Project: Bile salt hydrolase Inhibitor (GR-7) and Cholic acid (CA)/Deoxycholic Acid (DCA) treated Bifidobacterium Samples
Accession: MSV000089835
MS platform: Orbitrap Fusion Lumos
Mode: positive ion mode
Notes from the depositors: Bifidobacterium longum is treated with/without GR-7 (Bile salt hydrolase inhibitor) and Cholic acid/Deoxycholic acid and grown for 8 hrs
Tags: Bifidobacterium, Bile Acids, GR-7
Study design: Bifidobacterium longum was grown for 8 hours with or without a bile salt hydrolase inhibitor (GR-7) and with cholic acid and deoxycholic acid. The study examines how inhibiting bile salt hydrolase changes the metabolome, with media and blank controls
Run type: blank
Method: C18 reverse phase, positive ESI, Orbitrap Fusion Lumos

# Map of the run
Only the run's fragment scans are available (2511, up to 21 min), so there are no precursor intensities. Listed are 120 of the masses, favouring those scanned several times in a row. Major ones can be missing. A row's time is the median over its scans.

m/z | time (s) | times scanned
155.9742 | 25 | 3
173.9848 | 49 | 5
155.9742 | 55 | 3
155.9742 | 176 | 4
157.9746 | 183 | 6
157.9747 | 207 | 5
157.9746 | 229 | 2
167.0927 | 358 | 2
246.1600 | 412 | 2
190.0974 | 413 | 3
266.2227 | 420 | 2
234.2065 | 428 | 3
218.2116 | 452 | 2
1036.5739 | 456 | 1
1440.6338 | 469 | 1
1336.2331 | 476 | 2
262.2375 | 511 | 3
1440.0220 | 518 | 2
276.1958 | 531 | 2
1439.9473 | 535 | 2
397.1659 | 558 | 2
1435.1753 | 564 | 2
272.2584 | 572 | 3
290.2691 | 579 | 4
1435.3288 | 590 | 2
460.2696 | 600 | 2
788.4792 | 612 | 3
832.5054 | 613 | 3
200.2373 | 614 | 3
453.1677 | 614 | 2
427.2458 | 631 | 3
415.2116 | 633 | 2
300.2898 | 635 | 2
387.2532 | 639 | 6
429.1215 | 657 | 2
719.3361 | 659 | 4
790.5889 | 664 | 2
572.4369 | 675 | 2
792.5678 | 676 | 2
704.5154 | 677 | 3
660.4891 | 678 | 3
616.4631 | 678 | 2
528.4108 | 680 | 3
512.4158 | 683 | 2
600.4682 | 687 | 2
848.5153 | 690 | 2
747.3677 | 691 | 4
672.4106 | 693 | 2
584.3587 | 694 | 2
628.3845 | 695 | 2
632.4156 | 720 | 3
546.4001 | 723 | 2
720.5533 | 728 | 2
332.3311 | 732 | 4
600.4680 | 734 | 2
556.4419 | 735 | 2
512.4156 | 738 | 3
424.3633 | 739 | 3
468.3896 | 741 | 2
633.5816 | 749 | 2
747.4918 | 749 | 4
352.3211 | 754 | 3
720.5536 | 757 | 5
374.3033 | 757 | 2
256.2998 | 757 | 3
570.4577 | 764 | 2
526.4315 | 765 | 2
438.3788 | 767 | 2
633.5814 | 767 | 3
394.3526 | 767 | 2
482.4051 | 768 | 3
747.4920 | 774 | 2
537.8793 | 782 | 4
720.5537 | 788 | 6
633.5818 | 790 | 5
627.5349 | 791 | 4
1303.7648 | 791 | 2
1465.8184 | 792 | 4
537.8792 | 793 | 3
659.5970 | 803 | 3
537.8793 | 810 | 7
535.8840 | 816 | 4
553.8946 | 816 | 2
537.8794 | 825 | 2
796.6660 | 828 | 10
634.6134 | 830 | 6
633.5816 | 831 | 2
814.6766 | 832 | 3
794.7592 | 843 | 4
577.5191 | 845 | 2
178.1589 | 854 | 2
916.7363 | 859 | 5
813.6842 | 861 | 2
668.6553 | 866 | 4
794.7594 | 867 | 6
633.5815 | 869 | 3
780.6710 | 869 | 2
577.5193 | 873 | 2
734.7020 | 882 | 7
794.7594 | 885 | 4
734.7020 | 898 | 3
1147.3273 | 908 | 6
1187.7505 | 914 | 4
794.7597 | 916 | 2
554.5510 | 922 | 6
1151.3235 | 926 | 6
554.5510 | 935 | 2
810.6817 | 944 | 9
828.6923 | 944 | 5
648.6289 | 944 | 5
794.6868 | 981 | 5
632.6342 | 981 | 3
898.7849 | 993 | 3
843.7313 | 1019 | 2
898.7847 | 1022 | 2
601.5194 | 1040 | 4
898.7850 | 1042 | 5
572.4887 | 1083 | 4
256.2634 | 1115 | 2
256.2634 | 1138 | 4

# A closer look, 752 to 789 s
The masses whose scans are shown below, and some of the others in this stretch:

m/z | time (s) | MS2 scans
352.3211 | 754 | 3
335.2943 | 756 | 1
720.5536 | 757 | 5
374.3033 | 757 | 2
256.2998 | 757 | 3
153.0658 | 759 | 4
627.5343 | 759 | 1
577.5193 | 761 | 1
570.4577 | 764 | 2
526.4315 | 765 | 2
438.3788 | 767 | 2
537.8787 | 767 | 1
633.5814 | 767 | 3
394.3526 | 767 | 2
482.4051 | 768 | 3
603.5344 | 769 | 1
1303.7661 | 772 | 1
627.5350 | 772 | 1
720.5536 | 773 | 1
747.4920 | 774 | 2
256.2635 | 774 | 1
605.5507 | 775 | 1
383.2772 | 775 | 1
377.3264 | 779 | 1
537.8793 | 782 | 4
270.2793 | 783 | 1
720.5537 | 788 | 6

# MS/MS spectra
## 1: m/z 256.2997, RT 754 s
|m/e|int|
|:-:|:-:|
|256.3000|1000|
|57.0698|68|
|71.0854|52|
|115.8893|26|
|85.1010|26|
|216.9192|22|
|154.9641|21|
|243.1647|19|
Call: The ion is C17H38N+. Estimated probability 1.00.
Fragment ions: 57.0698 = C4H9+ | 71.0854 = C5H11+ | 85.1010 = C6H13+ | 256.3000 = C17H38N+ (precursor)

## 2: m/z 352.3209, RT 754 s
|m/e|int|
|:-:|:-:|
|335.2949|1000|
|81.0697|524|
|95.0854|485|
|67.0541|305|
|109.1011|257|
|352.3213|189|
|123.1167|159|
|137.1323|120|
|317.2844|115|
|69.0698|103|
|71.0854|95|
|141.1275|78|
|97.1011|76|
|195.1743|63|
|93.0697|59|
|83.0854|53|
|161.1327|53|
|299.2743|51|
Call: The ion is C22H42NO2+. Estimated probability 1.00.
Fragment ions: 67.0541 = C5H7+ | 69.0698 = C5H9+ | 71.0854 = C5H11+ | 81.0697 = C6H9+ | 83.0854 = C6H11+ | 93.0697 = C7H9+ | 95.0854 = C7H11+ | 97.1011 = C7H13+ | 109.1011 = C8H13+ | 123.1167 = C9H15+ | 137.1323 = C10H17+ | 141.1275 = C9H17O+ | 161.1327 = C12H17+ | 195.1743 = C13H23O+ | 317.2844 = C22H37O+ (H2O + NH3 lost) | 335.2949 = C22H39O2+ (NH3 lost) | 352.3213 = C22H42NO2+ (precursor)

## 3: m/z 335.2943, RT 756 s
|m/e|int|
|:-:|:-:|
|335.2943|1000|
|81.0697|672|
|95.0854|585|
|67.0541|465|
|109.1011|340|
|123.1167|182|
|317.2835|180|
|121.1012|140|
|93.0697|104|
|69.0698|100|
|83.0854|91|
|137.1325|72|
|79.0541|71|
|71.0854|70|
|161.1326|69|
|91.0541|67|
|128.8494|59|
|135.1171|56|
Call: The ion is C22H39O2+. Estimated probability 1.00.
Fragment ions: 67.0541 = C5H7+ | 69.0698 = C5H9+ | 71.0854 = C5H11+ | 79.0541 = C6H7+ | 81.0697 = C6H9+ | 83.0854 = C6H11+ | 91.0541 = C7H7+ | 93.0697 = C7H9+ | 95.0854 = C7H11+ | 109.1011 = C8H13+ | 121.1012 = C9H13+ | 123.1167 = C9H15+ | 135.1171 = C10H15+ | 137.1325 = C10H17+ | 161.1326 = C12H17+ | 317.2835 = C22H37O+ (H2O lost) | 335.2943 = C22H39O2+ (precursor)

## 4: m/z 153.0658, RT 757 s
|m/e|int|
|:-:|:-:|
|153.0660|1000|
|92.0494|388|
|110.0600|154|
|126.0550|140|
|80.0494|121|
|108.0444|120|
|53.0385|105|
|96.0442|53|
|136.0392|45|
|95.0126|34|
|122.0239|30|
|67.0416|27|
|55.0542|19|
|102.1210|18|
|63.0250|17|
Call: [M+H]+ of C7H8N2O2; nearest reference c1c(C(=N)O)c(=O)ccn1C, or a close isomer.
Fragment ions: 53.0385 = C4H5+ | 80.0494 = C5H6N+ (C2H3NO2 lost) | 92.0494 = C6H6N+ (CH3NO2 lost) | 95.0126 = C5H3O2+ (C2H6N2 lost) | 108.0444 = C6H6NO+ (CH3NO lost) | 136.0392 = C7H6NO2+ (NH3 lost) | 153.0660 = C7H9N2O2+ (precursor)

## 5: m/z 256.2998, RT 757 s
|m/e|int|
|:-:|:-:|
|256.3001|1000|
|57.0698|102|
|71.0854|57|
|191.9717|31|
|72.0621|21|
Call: The ion is C17H38N+. Estimated probability 1.00. Class: Organonitrogen compounds.
Fragment ions: 57.0698 = C4H9+ | 71.0854 = C5H11+ | 256.3001 = C17H38N+ (precursor)

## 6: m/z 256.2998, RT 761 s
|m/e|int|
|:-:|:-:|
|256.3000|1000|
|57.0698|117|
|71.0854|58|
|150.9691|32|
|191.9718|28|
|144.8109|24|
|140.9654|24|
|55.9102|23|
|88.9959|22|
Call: The ion is C17H38N+. Estimated probability 0.99. Class: Organonitrogen compounds.
Fragment ions: 57.0698 = C4H9+ | 71.0854 = C5H11+ | 256.3000 = C17H38N+ (precursor)

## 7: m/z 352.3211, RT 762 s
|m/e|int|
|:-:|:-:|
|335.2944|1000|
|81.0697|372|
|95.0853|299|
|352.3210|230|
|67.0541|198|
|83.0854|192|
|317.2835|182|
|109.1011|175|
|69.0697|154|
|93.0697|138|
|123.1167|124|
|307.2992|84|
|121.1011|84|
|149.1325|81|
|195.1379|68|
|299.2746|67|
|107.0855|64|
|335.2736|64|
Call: The ion is C22H42NO2+. Estimated probability 1.00.
Fragment ions: 67.0541 = C5H7+ | 69.0697 = C5H9+ | 81.0697 = C6H9+ | 83.0854 = C6H11+ | 93.0697 = C7H9+ | 95.0853 = C7H11+ | 107.0855 = C8H11+ | 109.1011 = C8H13+ | 121.1011 = C9H13+ | 123.1167 = C9H15+ | 149.1325 = C11H17+ | 195.1379 = C12H19O2+ | 307.2992 = C21H39O+ (CH3NO lost) | 317.2835 = C22H37O+ (H2O + NH3 lost) | 335.2944 = C22H39O2+ (NH3 lost) | 352.3210 = C22H42NO2+ (precursor)

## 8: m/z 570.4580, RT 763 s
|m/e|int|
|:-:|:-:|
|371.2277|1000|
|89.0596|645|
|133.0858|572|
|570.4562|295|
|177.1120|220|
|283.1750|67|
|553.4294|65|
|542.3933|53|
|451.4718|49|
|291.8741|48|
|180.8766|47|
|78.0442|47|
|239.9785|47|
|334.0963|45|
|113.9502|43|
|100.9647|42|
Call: Likely formula C29H60O9 ([M+NH4]+, ion C29H64NO9+). Estimated probability 0.92.
Fragment ions: 89.0596 = C4H9O2+ | 133.0858 = C6H13O3+ | 177.1120 = C8H17O4+ | 283.1750 = C12H27O7+ | 371.2277 = C16H35O9+ | 553.4294 = C29H61O9+ (NH3 lost) | 570.4562 = C29H64NO9+ (precursor)
Chance of each structure for C29H60O9 [M+NH4]+: CCCCCCCCCCCC(C)OCCOCCOCCOCCOCCOCCOCCOCCO 0.23 | CCCCCCCCCCCCCOCCOCCOCCOCCOCCOCCOCCOCCO 0.06 | CCCCCCC(CCCCCC)OCCOCCOCCOCCOCCOCCOCCOCCO (in silico) 0.03 | none of these 0.68

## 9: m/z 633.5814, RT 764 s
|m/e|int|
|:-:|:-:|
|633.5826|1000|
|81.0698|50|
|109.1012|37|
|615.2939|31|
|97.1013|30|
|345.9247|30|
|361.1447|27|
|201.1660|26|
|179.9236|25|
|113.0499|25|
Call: Best ion formula, uncertain: C41H77O4+. This scan alone may not settle the call.

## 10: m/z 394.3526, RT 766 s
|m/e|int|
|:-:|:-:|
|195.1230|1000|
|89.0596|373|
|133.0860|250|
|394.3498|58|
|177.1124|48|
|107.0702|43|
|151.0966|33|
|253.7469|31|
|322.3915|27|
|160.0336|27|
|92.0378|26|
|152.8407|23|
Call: Likely formula C21H44O5 ([M+NH4]+, ion C21H48NO5+). Estimated probability 0.97.
Fragment ions: 107.0702 = C4H11O3+ | 195.1230 = C8H19O5+ | 394.3498 = C21H48NO5+ (precursor)
Chance of each structure for C21H44O5 [M+NH4]+: 2-[2-[2-(2-tridecoxyethoxy)ethoxy]ethoxy]ethanol, CCCCCCCCCCCCCOCCOCCOCCOCCO 0.13 | 2-[2-[2-(2-tridecan-7-yloxyethoxy)ethoxy]ethoxy]ethanol, CCCCCCC(CCCCCC)OCCOCCOCCOCCO 0.06 | CCCCCCCCCCCC(C)OCCOCCOCCOCCO (in silico) 0.04 | none of these 0.77

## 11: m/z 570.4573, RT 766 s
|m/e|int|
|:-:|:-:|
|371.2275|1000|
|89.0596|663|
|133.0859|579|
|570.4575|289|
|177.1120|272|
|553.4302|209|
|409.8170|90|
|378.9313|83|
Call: Likely formula C29H60O9 ([M+NH4]+, ion C29H64NO9+). Estimated probability 0.93.
Fragment ions: 89.0596 = C4H9O2+ | 133.0859 = C6H13O3+ | 177.1120 = C8H17O4+ | 371.2275 = C16H35O9+ | 553.4302 = C29H61O9+ (NH3 lost) | 570.4575 = C29H64NO9+ (precursor)
Chance of each structure for C29H60O9 [M+NH4]+: CCCCCCCCCCCC(C)OCCOCCOCCOCCOCCOCCOCCOCCO 0.23 | CCCCCCCCCCCCCOCCOCCOCCOCCOCCOCCOCCOCCO 0.06 | CCCCCCC(CCCCCC)OCCOCCOCCOCCOCCOCCOCCOCCO (in silico) 0.03 | none of these 0.68

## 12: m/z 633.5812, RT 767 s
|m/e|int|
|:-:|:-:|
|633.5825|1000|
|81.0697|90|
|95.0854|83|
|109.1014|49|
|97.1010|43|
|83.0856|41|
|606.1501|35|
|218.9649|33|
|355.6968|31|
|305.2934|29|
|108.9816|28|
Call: Best ion formula, uncertain: C41H77O4+. Estimated probability 0.82. Class: Glycerolipids.
Fragment ions: 81.0697 = C6H9+ | 83.0856 = C6H11+ | 95.0854 = C7H11+ | 97.1010 = C7H13+ | 109.1014 = C8H13+ | 633.5825 = C41H77O4+ (precursor)

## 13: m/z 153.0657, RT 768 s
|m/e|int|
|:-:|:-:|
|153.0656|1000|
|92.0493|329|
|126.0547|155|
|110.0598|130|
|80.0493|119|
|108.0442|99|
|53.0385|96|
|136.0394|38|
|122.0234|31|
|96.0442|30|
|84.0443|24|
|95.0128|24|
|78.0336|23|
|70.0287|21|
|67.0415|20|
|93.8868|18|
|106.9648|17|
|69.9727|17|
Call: [M+H]+ of C7H8N2O2: N1-Methyl-2-pyridone-5-carboxamide, Cn1cc(C(N)=O)ccc1=O, or an isomer much like it. Estimated probability 0.97. Class: Pyridines and derivatives.
Fragment ions: 53.0385 = C4H5+ | 70.0287 = C3H4NO+ (C4H5NO lost) | 78.0336 = C5H4N+ (C2H5NO2 lost) | 80.0493 = C5H6N+ (C2H3NO2 lost) | 84.0443 = C4H6NO+ (C3H3NO lost) | 92.0493 = C6H6N+ (CH3NO2 lost) | 95.0128 = C5H3O2+ (C2H6N2 lost) | 96.0442 = C5H6NO+ (C2H3NO lost) | 108.0442 = C6H6NO+ (CH3NO lost) | 110.0598 = C6H8NO+ (HNCO lost) | 122.0234 = C6H4NO2+ (CH5N lost) | 126.0547 = C6H8NO2+ (HCN lost) | 136.0394 = C7H6NO2+ (NH3 lost) | 153.0656 = C7H9N2O2+ (precursor)
Chance of each structure for C7H8N2O2 [M+H]+: N1-Methyl-2-pyridone-5-carboxamide, Cn1cc(C(N)=O)ccc1=O 0.48 | none of these 0.52

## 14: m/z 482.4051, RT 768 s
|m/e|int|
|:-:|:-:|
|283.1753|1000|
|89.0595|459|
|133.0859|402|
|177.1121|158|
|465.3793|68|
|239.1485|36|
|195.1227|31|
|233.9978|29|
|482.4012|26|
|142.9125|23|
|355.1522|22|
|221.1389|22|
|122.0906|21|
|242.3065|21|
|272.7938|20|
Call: Likely formula C25H52O7 ([M+NH4]+, ion C25H56NO7+). Estimated probability 0.91. Class: Organooxygen compounds.
Fragment ions: 283.1753 = C12H27O7+ | 465.3793 = C25H53O7+ (NH3 lost) | 482.4012 = C25H56NO7+ (precursor)
Chance of each structure for C25H52O7 [M+NH4]+: CCCCCCCCCCCCCOCCOCCOCCOCCOCCOCCO 0.28 | CCCCCCCCCCCC(C)OCCOCCOCCOCCOCCOCCO (in silico) 0.06 | none of these 0.66

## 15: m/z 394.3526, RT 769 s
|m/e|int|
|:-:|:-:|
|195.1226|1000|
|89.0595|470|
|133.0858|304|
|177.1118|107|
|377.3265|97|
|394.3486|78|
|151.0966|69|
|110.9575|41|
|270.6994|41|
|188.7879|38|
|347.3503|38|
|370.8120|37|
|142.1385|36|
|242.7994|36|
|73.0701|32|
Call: Likely formula C21H44O5 ([M+NH4]+, ion C21H48NO5+). Estimated probability 0.96. Class: Organooxygen compounds.
Fragment ions: 151.0966 = C6H15O4+ | 195.1226 = C8H19O5+ | 377.3265 = C21H45O5+ (NH3 lost) | 394.3486 = C21H48NO5+ (precursor)
Chance of each structure for C21H44O5 [M+NH4]+: 2-[2-[2-(2-tridecoxyethoxy)ethoxy]ethoxy]ethanol, CCCCCCCCCCCCCOCCOCCOCCOCCO 0.13 | 2-[2-[2-(2-tridecan-7-yloxyethoxy)ethoxy]ethoxy]ethanol, CCCCCCC(CCCCCC)OCCOCCOCCOCCO 0.06 | CCCCCCCCCCCC(C)OCCOCCOCCOCCO (in silico) 0.04 | none of these 0.77

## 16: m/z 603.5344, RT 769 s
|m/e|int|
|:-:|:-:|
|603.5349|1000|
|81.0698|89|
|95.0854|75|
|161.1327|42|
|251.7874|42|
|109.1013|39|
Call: Best ion formula, uncertain: C39H71O4+. Estimated probability 0.82. Class: Glycerolipids.
Fragment ions: 81.0698 = C6H9+ | 95.0854 = C7H11+ | 109.1013 = C8H13+ | 161.1327 = C12H17+ | 603.5349 = C39H71O4+ (precursor)

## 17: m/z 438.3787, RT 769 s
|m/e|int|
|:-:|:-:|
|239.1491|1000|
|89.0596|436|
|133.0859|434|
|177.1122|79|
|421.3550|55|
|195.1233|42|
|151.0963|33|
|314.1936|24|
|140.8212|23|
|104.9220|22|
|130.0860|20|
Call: Likely formula C23H48O6 ([M+NH4]+, ion C23H52NO6+). Estimated probability 0.88. Class: Organooxygen compounds.
Fragment ions: 195.1233 = C8H19O5+ | 239.1491 = C10H23O6+
Chance of each structure for C23H48O6 [M+NH4]+: 2-[2-[2-[2-(2-tridecoxyethoxy)ethoxy]ethoxy]ethoxy]ethanol, CCCCCCCCCCCCCOCCOCCOCCOCCOCCO 0.20 | CCCCCCCCCCCC(C)OCCOCCOCCOCCOCCO (in silico) 0.11 | none of these 0.69

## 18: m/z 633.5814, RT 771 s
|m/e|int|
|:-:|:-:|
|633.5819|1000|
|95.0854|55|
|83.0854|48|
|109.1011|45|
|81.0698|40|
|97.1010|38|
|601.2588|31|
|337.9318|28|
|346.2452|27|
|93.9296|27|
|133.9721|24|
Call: Best ion formula, uncertain: C41H77O4+. Estimated probability 0.82. Class: Glycerolipids.
Fragment ions: 81.0698 = C6H9+ | 83.0854 = C6H11+ | 95.0854 = C7H11+ | 97.1010 = C7H13+ | 109.1011 = C8H13+ | 633.5819 = C41H77O4+ (precursor)

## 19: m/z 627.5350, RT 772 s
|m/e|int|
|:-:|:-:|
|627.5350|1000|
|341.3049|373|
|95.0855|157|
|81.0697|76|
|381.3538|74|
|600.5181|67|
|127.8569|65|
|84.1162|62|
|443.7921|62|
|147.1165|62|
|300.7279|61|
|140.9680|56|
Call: Best ion formula, uncertain: C41H71O4+. Estimated probability 0.63.
Fragment ions: 81.0697 = C6H9+ | 95.0855 = C7H11+ | 147.1165 = C11H15+ | 341.3049 = C21H41O3+ | 627.5350 = C41H71O4+ (precursor)

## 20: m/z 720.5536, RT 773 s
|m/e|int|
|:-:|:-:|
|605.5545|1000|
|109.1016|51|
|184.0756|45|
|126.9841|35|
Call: The ion is C39H79NO8P+. This scan alone may not settle the call.

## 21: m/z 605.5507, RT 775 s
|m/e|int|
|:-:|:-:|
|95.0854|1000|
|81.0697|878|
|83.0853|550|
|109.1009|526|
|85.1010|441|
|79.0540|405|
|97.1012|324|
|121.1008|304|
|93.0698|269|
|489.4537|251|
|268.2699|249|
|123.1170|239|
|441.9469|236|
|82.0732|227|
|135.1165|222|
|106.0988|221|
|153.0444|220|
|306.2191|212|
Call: Best ion formula, uncertain: C39H73O4+.
Fragment ions: 79.0540 = C6H7+ | 81.0697 = C6H9+ | 83.0853 = C6H11+ | 85.1010 = C6H13+ | 93.0698 = C7H9+ | 95.0854 = C7H11+ | 97.1012 = C7H13+ | 109.1009 = C8H13+ | 121.1008 = C9H13+ | 123.1170 = C9H15+ | 135.1165 = C10H15+ | 306.2191 = C19H30O3+•

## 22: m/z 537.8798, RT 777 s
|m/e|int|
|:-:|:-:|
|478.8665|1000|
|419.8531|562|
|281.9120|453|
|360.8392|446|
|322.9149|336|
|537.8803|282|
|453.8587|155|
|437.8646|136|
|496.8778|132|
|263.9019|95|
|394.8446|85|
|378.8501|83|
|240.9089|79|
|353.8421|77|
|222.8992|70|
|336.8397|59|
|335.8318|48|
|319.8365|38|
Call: Reads as inorganic or metal-containing ion. Estimated probability 0.80.

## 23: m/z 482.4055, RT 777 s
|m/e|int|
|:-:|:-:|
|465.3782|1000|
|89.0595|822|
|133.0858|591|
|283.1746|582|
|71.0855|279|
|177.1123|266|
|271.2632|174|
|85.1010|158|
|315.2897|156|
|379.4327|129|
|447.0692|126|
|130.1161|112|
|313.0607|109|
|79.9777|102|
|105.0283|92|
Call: Best ion formula, uncertain: C25H56NO7+. This spectrum alone may not be enough to confirm it. Estimated probability 0.76.
Fragment ions: 71.0855 = C5H11+ | 85.1010 = C6H13+ | 283.1746 = C12H27O7+ | 465.3782 = C25H53O7+ (NH3 lost)
Chance of each structure for C25H52O7 [M+NH4]+: CCCCCCCCCCCCCOCCOCCOCCOCCOCCOCCO 0.18 | CCCCCCCCCCCC(C)OCCOCCOCCOCCOCCOCCO (in silico) 0.04 | none of these 0.78

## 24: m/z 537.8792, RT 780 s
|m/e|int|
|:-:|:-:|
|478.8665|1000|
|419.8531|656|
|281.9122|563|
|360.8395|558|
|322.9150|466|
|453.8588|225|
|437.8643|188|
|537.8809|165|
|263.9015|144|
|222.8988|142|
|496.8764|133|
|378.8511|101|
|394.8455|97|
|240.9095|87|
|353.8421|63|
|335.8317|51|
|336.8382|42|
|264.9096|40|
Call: Reads as inorganic or metal-containing ion. Estimated probability 0.80.

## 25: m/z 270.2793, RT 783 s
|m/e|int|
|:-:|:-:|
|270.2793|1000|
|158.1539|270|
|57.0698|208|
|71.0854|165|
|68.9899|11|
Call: Likely formula C17H35NO ([M+H]+, ion C17H36NO+). Estimated probability 0.97.
Fragment ions: 57.0698 = C4H9+ | 71.0854 = C5H11+ | 158.1539 = C9H20NO+ | 270.2793 = C17H36NO+ (precursor)
Chance of each structure for C17H35NO [M+H]+: N,N-bis(2-ethylhexyl)formamide, CCCCC(CC)CN(C=O)CC(CC)CCCC 0.28 | N,N-dioctylformamide, CCCCCCCCN(C=O)CCCCCCCC 0.06 | N-octylnonanamide, CCCCCCCCNC(=O)CCCCCCCC 0.04 | none of these 0.62

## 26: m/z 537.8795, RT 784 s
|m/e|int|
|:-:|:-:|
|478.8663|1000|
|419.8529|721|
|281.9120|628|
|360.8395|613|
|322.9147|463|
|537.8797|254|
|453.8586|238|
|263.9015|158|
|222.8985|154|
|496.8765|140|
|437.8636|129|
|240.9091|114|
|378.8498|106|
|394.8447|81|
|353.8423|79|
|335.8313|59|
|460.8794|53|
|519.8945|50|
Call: Reads as inorganic or metal-containing ion. Estimated probability 0.80.

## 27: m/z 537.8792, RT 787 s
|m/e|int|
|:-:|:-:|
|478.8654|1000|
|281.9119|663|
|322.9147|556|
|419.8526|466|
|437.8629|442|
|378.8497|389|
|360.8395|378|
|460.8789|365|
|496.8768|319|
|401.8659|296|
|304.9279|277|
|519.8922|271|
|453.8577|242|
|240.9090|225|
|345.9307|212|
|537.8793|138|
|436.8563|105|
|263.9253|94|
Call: Reads as inorganic or metal-containing ion. Estimated probability 0.80.

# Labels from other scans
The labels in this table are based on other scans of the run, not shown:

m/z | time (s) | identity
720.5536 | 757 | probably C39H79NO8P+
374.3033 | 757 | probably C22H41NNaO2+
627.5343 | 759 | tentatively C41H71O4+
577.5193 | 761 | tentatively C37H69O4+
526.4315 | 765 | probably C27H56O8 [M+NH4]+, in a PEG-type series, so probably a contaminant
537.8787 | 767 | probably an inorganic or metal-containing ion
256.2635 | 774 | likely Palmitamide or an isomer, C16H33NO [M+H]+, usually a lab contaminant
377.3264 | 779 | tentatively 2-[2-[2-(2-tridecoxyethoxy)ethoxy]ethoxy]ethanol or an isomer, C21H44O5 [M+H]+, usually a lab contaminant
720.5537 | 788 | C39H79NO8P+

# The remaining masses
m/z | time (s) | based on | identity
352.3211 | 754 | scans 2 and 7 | C22H42NO2+
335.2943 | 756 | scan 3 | C22H39O2+
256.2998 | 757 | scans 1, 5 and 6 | C17H38N+
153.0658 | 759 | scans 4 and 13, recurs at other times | N1-Methyl-2-pyridone-5-carboxamide or an isomer, C7H8N2O2 [M+H]+ (perhaps background, or a peak's tail)
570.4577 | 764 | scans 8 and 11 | probably C29H60O9 [M+NH4]+, in a PEG-type series, so probably a contaminant
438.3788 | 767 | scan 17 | probably C23H48O6 [M+NH4]+, in a PEG-type series, so probably a contaminant
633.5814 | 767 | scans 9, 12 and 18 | tentatively C41H77O4+
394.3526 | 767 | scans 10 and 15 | probably C21H44O5 [M+NH4]+, in a PEG-type series, so probably a contaminant
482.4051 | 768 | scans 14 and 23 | probably C25H52O7 [M+NH4]+, in a PEG-type series, so probably a contaminant
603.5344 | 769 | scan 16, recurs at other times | tentatively C39H71O4+ (perhaps background, or a peak's tail)
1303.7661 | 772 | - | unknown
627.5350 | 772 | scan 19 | tentatively C41H71O4+
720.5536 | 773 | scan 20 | probably C39H79NO8P+
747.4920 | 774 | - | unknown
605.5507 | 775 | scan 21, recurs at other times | tentatively C39H73O4+ (perhaps background, or a peak's tail)
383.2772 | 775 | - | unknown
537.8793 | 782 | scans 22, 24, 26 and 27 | probably an inorganic or metal-containing ion
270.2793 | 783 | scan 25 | probably C17H35NO [M+H]+